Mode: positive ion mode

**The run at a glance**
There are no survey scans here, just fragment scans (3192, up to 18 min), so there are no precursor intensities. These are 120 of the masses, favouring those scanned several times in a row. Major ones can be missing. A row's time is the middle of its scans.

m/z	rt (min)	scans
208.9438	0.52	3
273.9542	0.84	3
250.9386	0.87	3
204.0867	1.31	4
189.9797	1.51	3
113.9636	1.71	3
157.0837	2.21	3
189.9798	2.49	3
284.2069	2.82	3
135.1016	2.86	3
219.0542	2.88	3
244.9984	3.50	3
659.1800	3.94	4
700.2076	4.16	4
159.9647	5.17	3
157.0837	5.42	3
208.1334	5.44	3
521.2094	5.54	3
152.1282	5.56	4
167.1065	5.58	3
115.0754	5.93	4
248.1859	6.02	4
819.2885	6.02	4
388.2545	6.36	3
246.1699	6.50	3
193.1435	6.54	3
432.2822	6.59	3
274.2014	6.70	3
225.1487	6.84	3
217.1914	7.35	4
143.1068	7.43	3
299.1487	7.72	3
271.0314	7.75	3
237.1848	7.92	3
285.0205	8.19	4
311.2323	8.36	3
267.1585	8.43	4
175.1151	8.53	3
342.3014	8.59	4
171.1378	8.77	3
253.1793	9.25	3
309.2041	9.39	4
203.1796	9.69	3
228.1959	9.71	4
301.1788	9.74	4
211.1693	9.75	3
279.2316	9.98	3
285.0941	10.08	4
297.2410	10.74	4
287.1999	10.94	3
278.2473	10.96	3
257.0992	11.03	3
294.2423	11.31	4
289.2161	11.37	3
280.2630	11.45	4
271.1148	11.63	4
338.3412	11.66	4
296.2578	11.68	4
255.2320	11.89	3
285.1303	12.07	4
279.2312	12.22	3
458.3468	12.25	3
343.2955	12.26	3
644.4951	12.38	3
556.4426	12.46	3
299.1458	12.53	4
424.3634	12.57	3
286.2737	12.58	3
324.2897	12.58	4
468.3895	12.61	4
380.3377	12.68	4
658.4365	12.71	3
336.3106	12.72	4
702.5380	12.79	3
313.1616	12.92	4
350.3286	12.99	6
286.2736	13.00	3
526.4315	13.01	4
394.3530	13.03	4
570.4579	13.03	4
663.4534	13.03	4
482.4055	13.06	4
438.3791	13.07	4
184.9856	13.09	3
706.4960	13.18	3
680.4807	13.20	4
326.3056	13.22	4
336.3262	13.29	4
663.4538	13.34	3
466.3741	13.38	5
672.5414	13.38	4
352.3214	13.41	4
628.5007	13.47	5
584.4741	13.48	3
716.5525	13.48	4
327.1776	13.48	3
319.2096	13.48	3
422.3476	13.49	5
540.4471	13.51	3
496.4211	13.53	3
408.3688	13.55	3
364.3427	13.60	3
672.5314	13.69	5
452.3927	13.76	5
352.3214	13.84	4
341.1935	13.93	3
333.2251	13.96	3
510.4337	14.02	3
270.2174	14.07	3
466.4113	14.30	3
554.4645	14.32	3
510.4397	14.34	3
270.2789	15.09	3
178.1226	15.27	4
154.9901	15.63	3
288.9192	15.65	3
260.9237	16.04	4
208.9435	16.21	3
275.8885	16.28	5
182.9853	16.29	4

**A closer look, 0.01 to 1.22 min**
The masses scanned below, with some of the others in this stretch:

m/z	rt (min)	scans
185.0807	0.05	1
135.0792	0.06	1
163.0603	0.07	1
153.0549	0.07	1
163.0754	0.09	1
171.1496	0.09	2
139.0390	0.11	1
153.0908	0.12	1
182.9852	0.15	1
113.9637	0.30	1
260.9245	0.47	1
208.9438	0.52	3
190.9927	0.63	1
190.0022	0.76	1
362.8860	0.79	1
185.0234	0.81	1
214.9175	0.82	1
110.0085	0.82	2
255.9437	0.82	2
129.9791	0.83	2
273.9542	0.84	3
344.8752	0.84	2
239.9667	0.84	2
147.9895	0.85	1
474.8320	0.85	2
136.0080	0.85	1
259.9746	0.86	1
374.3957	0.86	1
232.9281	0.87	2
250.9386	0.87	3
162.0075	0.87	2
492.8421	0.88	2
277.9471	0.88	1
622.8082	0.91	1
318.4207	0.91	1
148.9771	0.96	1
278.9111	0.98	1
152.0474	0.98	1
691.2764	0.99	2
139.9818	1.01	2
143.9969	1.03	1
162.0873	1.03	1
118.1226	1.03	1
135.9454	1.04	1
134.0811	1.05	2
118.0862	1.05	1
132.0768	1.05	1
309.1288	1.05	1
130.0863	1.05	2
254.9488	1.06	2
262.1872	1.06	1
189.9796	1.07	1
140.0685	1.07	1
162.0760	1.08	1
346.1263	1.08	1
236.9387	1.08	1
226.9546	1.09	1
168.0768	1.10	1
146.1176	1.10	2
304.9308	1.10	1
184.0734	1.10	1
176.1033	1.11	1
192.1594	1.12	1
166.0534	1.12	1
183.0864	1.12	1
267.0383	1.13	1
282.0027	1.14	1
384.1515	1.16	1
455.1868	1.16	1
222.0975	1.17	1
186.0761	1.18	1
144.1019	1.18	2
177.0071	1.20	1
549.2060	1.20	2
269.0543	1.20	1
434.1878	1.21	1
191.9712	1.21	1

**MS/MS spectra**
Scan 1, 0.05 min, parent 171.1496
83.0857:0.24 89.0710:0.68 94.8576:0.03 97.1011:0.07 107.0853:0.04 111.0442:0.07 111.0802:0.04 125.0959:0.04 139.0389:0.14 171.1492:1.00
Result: C9H19N2O+; most likely C9H18N2O as [M+H]+. No structure assigned.
Chance of each structure for C9H18N2O [M+H]+: 0.13 3-Cyclohexyl-1,1-dimethylurea, CN(C)C(=O)NC1CCCCC1 | 0.05 1-Cyclohexyl-3-ethylurea, CCNC(=O)NC1CCCCC1 | 0.82 other
Fragment ions: 171.1492 C9H19N2O+ precursor | 125.0959 C8H13O+ (CH6N2 lost) | 111.0802 C7H11O+ (C2H8N2 lost) | 107.0853 C8H11+ | 97.1011 C7H13+ (C2H6N2O lost) | 89.0710 C3H9N2O+ (C6H10 lost) | 83.0857 C6H11+ (C3H8N2O lost)

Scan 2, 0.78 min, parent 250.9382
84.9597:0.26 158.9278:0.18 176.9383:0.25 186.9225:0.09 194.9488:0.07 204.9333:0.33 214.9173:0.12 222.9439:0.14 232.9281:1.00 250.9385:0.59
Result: Reads as inorganic or metal-containing ion.

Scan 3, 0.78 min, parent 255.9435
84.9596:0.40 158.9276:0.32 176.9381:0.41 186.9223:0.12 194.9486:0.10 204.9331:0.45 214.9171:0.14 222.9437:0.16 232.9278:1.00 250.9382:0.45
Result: Reads as inorganic or metal-containing ion.

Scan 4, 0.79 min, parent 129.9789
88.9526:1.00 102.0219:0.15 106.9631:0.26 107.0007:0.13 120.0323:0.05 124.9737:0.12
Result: Reads as nickel adduct ion (NiC3H6NO+).

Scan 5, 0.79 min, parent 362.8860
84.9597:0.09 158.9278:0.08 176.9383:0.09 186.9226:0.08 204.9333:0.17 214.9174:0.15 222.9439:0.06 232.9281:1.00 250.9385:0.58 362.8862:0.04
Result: Reads as inorganic or metal-containing ion.

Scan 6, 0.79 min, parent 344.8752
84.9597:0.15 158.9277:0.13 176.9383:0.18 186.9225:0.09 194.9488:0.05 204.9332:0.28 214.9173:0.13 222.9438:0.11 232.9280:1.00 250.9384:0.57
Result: Reads as inorganic or metal-containing ion.

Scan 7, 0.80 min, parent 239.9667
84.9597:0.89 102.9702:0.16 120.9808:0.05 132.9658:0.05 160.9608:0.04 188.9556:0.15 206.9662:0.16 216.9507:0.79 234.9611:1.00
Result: Reads as inorganic or metal-containing ion.

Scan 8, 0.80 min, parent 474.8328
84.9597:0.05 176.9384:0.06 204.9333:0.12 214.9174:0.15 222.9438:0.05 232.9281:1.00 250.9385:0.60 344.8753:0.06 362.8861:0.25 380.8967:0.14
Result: Reads as inorganic or metal-containing ion.

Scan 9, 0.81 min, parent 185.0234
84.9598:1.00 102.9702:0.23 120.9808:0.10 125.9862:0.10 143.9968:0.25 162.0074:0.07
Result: Reads as calcium adduct ion (CaC5H9N2O3+).

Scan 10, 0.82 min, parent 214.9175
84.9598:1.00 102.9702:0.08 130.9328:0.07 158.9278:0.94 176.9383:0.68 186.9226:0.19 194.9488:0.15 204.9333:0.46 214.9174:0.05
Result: Reads as inorganic or metal-containing ion.

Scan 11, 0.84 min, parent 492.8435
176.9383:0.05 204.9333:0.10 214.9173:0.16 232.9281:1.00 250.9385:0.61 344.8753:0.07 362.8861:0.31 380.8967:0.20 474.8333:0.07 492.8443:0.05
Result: Reads as inorganic or metal-containing ion.

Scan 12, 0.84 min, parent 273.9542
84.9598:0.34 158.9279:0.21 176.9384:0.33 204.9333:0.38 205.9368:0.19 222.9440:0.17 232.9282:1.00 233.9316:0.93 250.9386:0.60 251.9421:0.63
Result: Reads as inorganic or metal-containing ion.

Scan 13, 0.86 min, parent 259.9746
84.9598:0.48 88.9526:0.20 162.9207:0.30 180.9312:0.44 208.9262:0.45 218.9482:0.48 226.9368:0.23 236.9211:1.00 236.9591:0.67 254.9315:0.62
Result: Reads as inorganic or metal-containing ion.

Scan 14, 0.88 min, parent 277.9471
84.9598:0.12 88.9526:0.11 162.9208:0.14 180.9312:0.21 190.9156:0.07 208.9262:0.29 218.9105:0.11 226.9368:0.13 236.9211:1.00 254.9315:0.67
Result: Reads as inorganic or metal-containing ion.

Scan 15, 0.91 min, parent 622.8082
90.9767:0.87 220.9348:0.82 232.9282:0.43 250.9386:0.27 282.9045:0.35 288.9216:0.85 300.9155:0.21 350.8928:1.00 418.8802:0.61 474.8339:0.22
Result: Reads as inorganic or metal-containing ion.

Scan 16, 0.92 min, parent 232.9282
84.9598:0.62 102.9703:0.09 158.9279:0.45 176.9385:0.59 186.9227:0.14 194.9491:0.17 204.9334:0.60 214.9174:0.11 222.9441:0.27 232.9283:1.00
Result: Reads as inorganic or metal-containing ion.

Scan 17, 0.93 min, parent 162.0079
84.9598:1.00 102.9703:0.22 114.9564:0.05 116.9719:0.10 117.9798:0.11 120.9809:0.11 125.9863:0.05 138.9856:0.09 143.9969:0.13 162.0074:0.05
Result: Reads as inorganic or metal-containing ion.

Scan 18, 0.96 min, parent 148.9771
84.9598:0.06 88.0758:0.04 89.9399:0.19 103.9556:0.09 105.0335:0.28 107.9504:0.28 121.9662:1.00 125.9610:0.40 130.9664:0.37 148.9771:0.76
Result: Reads as inorganic or metal-containing ion.

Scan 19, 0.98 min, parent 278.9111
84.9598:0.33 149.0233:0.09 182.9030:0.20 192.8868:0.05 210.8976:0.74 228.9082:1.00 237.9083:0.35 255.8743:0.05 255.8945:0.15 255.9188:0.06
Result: Reads as inorganic or metal-containing ion.

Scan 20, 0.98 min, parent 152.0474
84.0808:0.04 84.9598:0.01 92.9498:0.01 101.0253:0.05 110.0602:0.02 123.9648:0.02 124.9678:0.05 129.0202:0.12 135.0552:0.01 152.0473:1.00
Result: Ion formula probably C6H11KNO+. This ion alone may not settle the call.

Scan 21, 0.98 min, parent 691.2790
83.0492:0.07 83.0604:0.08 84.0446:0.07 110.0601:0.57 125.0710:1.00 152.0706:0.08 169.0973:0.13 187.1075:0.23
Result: Precursor ion composition C23H51N2O19S+; no structure assigned.
Fragment ions: 187.1075 C8H15N2O3+ | 169.0973 C8H13N2O2+ | 152.0706 C8H10NO2+ | 125.0710 C6H9N2O+ | 110.0601 C6H8NO+ | 84.0446 C4H6NO+ | 83.0604 C4H7N2+ | 83.0492 C5H7O+

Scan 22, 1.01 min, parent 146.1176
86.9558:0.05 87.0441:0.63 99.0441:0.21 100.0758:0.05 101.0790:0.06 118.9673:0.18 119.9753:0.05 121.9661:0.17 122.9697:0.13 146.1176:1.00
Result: The ion is C7H16NO2+.

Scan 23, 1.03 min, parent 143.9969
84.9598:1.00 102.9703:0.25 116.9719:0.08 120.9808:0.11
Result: Reads as inorganic or metal-containing ion.

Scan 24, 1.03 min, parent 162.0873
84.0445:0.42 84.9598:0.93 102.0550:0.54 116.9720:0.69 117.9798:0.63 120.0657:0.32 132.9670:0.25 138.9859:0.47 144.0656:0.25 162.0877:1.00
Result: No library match. Formula: undetermined. By mass alone: 120.0657 C4H10NO3+, 102.0550 C4H8NO2+, 84.0445 C4H6NO+. Commonly read as 84.0445 (glutamate or glutamine fragment), though other structures fit.

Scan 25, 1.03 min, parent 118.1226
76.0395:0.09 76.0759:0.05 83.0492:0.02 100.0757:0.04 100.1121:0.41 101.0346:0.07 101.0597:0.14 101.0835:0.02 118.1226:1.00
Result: C6H16NO+; most likely C6H15NO as [M+H]+. No structure assigned. Class: Organonitrogen compounds.
Chance of each structure for C6H15NO [M+H]+: 0.22 N,N-Diethylethanolamine, CCN(CC)CCO | 0.06 3-(propylamino)propan-1-ol, CCCNCCCO | 0.72 other
Fragment ions: 118.1226 C6H16NO+ precursor | 100.1121 C6H14N+ (H2O lost) | 76.0759 C3H10NO+ (C3H6 lost)

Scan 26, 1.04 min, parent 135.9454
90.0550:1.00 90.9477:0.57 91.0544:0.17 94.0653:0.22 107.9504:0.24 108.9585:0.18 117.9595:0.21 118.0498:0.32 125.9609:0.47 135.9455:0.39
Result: Reads as inorganic or metal-containing ion.

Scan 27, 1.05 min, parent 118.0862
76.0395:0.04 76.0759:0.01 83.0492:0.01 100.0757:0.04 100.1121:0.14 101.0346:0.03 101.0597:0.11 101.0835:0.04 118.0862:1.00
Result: The ion is C5H12NO2+.
Fragment ions: 118.0862 C5H12NO2+ precursor | 101.0597 C5H9O2+ (NH3 lost) | 100.0757 C5H10NO+ (H2O lost) | 83.0492 C5H7O+ (H2O + NH3 lost) | 76.0759 C3H10NO+ (C2H2O lost) | 76.0395 C2H6NO2+ (C3H6 lost)

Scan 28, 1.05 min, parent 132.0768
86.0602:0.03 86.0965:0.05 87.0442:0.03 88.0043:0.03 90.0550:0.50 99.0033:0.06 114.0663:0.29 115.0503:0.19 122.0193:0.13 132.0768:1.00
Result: C4H10N3O2+; most likely C4H9N3O2 as [M+H]+. No structure assigned.
Chance of each structure for C4H9N3O2 [M+H]+: 0.15 Creatine, CN(CC(=O)O)C(=N)N | 0.08 3-Guanidinopropionic acid, NC(N)=NCCC(=O)O | 0.05 2-carbamimidamidopropanoic acid, CC(NC(=N)N)C(=O)O | 0.04 3-(hydrazinylmethylideneamino)propanoic acid, NN=CNCCC(=O)O | 0.68 other
Fragment ions: 132.0768 C4H10N3O2+ precursor | 115.0503 C4H7N2O2+ (NH3 lost) | 114.0663 C4H8N3O+ (H2O lost) | 90.0550 C3H8NO2+ (CH2N2 lost)

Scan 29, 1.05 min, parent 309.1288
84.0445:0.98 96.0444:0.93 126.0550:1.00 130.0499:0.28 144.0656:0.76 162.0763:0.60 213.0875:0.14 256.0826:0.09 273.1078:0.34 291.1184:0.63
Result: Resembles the [M+H]+ spectrum of Muramic acid (CC(OC1C(N)C(O)OC(CO)C1O)C(=O)O, m/z 252.1078); the precursor differs by +C2H3NO. Formula C11H20N2O8, [M+H]+. The scaffold is a hypothesis.
Fragment ions: 291.1184 C11H19N2O7+ (H2O lost) | 273.1078 C11H17N2O6+ (2 H2O lost) | 144.0656 C6H10NO3+ | 130.0499 C5H8NO3+ | 126.0550 C6H8NO2+ | 96.0444 C5H6NO+ | 84.0445 C4H6NO+

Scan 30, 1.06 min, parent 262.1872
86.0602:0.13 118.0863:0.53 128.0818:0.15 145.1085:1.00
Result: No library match. Formula: undetermined. By mass alone: 86.0602 C4H8NO+.

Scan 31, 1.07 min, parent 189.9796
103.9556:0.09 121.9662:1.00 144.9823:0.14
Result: Reads as inorganic or metal-containing ion.

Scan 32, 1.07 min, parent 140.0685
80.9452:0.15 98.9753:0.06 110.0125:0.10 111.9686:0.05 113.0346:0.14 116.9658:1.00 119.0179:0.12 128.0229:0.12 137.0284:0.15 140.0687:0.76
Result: Reads as inorganic or metal-containing ion. This scan alone may not settle the call.

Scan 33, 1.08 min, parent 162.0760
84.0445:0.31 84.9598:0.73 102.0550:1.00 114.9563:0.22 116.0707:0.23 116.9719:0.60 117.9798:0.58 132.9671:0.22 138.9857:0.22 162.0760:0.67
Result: C6H12NO4+; most likely C6H11NO4 as [M+H]+. No structure assigned.

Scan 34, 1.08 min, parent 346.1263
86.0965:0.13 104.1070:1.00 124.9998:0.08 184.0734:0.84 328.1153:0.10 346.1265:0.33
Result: C11H25NO9P+; most likely C11H24NO9P as [M+H]+. No structure assigned. Class: Organooxygen compounds.
Fragment ions: 346.1265 C11H25NO9P+ precursor | 328.1153 C11H23NO8P+ (H2O lost) | 184.0734 C5H15NO4P+ | 124.9998 C2H6O4P+ | 104.1070 C5H14NO+ | 86.0965 C5H12N+

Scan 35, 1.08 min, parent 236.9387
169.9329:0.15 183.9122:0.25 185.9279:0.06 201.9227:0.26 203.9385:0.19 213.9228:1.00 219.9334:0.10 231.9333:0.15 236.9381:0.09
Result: Reads as inorganic or metal-containing ion.

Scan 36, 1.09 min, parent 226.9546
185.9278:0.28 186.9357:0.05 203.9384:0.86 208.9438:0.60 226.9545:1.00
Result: Reads as salt cluster ion.

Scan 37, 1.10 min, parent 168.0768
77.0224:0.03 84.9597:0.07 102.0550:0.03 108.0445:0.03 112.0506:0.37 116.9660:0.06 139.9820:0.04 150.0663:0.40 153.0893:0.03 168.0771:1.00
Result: C7H10N3O2+; most likely C7H9N3O2 as [M+H]+. No structure assigned.
Fragment ions: 168.0771 C7H10N3O2+ precursor | 150.0663 C7H8N3O+ (H2O lost) | 112.0506 C4H6N3O+ (C3H4O lost) | 108.0445 C6H6NO+ (CH4N2O lost) | 102.0550 C4H8NO2+ (C3H2N2 lost)

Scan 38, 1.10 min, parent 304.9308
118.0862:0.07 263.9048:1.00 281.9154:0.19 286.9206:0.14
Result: Reads as inorganic or metal-containing ion.

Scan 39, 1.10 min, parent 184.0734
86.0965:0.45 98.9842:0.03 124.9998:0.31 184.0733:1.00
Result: Phosphocholine, C[N+](C)(C)CCOP(=O)([O-])O; C5H15NO4P, [M]+. No standard was run.
Chance of each structure for C5H14NO4P [M]+: 0.95 Phosphocholine, C[N+](C)(C)CCOP(=O)([O-])O | 0.05 other
Fragment ions: 184.0733 C5H15NO4P+ precursor | 124.9998 C2H6O4P+ (C3H9N lost) | 98.9842 H4O4P+ (C5H11N lost) | 86.0965 C5H12N+ (H3PO4 lost)

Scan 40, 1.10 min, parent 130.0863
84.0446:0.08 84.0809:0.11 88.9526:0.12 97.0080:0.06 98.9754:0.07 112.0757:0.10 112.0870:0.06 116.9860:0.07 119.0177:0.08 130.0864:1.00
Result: The ion is C6H12NO2+.

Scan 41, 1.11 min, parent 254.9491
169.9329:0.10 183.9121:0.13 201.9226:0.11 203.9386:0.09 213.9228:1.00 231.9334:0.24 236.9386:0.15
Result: Reads as inorganic or metal-containing ion.

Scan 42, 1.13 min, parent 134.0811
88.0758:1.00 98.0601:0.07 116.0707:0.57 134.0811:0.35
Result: C5H12NO3+; most likely C5H11NO3 as [M+H]+. No structure assigned. Class: Carboxylic acids and derivatives.
Chance of each structure for C5H11NO3 [M+H]+: 0.05 CN(C)C(CO)C(=O)O | 0.04 2-(ethylamino)-3-hydroxypropanoic acid, CCNC(CO)C(=O)O | 0.04 N-Methylthreonine, CNC(C(=O)O)C(C)O | 0.03 CCC(O)C(N)C(=O)O | 0.84 other
Fragment ions: 134.0811 C5H12NO3+ precursor | 116.0707 C5H10NO2+ (H2O lost) | 98.0601 C5H8NO+ (2 H2O lost) | 88.0758 C4H10NO+ (CH2O2 lost)

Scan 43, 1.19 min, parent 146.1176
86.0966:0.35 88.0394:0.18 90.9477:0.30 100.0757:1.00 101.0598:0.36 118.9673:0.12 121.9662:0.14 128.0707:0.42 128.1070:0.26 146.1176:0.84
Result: The ion is C7H16NO2+.
Fragment ions: 146.1176 C7H16NO2+ precursor | 128.1070 C7H14NO+ (H2O lost) | 101.0598 C5H9O2+ (C2H7N lost) | 100.0757 C5H10NO+ (C2H6O lost) | 88.0394 C3H6NO2+ (C4H10 lost) | 86.0966 C5H12N+ (C2H4O2 lost)

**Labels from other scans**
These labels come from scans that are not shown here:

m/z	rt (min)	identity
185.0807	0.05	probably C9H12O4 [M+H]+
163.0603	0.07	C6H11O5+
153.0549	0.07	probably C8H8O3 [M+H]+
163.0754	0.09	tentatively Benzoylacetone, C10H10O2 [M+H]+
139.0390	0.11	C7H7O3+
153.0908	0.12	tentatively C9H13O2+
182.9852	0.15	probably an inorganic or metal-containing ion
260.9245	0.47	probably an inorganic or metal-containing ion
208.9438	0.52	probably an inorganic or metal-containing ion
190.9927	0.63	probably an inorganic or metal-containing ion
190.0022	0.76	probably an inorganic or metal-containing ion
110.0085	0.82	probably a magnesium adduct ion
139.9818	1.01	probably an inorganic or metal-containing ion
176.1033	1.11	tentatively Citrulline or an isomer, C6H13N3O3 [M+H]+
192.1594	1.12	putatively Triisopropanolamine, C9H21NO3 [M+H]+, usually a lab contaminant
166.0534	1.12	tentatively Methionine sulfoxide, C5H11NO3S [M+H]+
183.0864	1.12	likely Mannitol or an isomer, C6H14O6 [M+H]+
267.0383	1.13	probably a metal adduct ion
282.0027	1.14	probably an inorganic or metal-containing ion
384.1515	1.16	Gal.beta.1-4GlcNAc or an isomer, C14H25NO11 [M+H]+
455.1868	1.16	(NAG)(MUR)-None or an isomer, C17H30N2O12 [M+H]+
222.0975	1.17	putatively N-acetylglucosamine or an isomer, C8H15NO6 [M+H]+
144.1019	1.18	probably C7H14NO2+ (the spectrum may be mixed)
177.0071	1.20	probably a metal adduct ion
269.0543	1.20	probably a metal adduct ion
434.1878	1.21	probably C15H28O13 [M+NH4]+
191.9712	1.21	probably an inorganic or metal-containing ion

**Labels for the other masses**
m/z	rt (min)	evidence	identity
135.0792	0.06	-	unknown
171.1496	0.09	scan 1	probably C9H18N2O [M+H]+
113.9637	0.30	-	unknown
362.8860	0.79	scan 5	probably an inorganic or metal-containing ion
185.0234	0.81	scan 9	probably a calcium adduct ion
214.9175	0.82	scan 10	probably an inorganic or metal-containing ion
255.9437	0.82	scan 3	probably an inorganic or metal-containing ion
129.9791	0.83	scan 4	probably a nickel adduct ion
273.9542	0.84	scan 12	probably an inorganic or metal-containing ion
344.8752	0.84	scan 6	probably an inorganic or metal-containing ion
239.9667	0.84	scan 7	probably an inorganic or metal-containing ion
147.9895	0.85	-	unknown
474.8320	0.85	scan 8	probably an inorganic or metal-containing ion
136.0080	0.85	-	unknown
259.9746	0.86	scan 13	probably an inorganic or metal-containing ion
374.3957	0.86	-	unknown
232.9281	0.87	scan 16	probably an inorganic or metal-containing ion
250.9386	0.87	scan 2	probably an inorganic or metal-containing ion
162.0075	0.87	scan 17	probably an inorganic or metal-containing ion
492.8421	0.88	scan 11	probably an inorganic or metal-containing ion
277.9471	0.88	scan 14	probably an inorganic or metal-containing ion
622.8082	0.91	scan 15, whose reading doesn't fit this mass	unknown
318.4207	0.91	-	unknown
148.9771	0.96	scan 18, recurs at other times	probably an inorganic or metal-containing ion (perhaps background, or a peak's tail)
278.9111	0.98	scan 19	probably an inorganic or metal-containing ion
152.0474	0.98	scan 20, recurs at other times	tentatively C6H11KNO+ (perhaps background, or a peak's tail)
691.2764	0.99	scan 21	C23H51N2O19S+
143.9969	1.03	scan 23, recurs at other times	probably an inorganic or metal-containing ion (perhaps background, or a peak's tail)
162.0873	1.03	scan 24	unknown
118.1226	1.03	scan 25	probably C6H15NO [M+H]+
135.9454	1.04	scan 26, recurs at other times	probably an inorganic or metal-containing ion (perhaps background, or a peak's tail)
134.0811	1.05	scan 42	probably C5H11NO3 [M+H]+
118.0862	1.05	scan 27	C5H12NO2+
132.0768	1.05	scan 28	probably C4H9N3O2 [M+H]+
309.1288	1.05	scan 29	probably C11H20N2O8 [M+H]+
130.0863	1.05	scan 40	probably C6H12NO2+
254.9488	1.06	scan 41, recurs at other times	probably an inorganic or metal-containing ion (perhaps background, or a peak's tail)
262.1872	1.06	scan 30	unknown
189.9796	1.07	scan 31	probably an inorganic or metal-containing ion
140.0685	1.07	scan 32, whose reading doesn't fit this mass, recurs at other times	unknown (perhaps background, or a peak's tail)
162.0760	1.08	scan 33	probably C6H11NO4 [M+H]+
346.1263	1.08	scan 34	probably C11H24NO9P [M+H]+
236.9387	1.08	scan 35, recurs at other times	probably an inorganic or metal-containing ion (perhaps background, or a peak's tail)
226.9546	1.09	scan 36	probably a salt cluster ion
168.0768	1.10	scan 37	probably C7H9N3O2 [M+H]+
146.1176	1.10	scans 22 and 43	probably C7H16NO2+
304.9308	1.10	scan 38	probably an inorganic or metal-containing ion
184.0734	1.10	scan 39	Phosphocholine, C5H15NO4P [M]+
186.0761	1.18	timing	probably [M+H-2H2O]+ of the molecule that gives 222.0975 (putatively N-acetylglucosamine or an isomer)
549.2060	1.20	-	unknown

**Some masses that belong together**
- At 1.17 min, 2 masses probably come from one molecule, putatively N-acetylglucosamine or an isomer (C8H15NO6): 222.0975 [M+H]+ and 186.0761 [M+H-2H2O]+.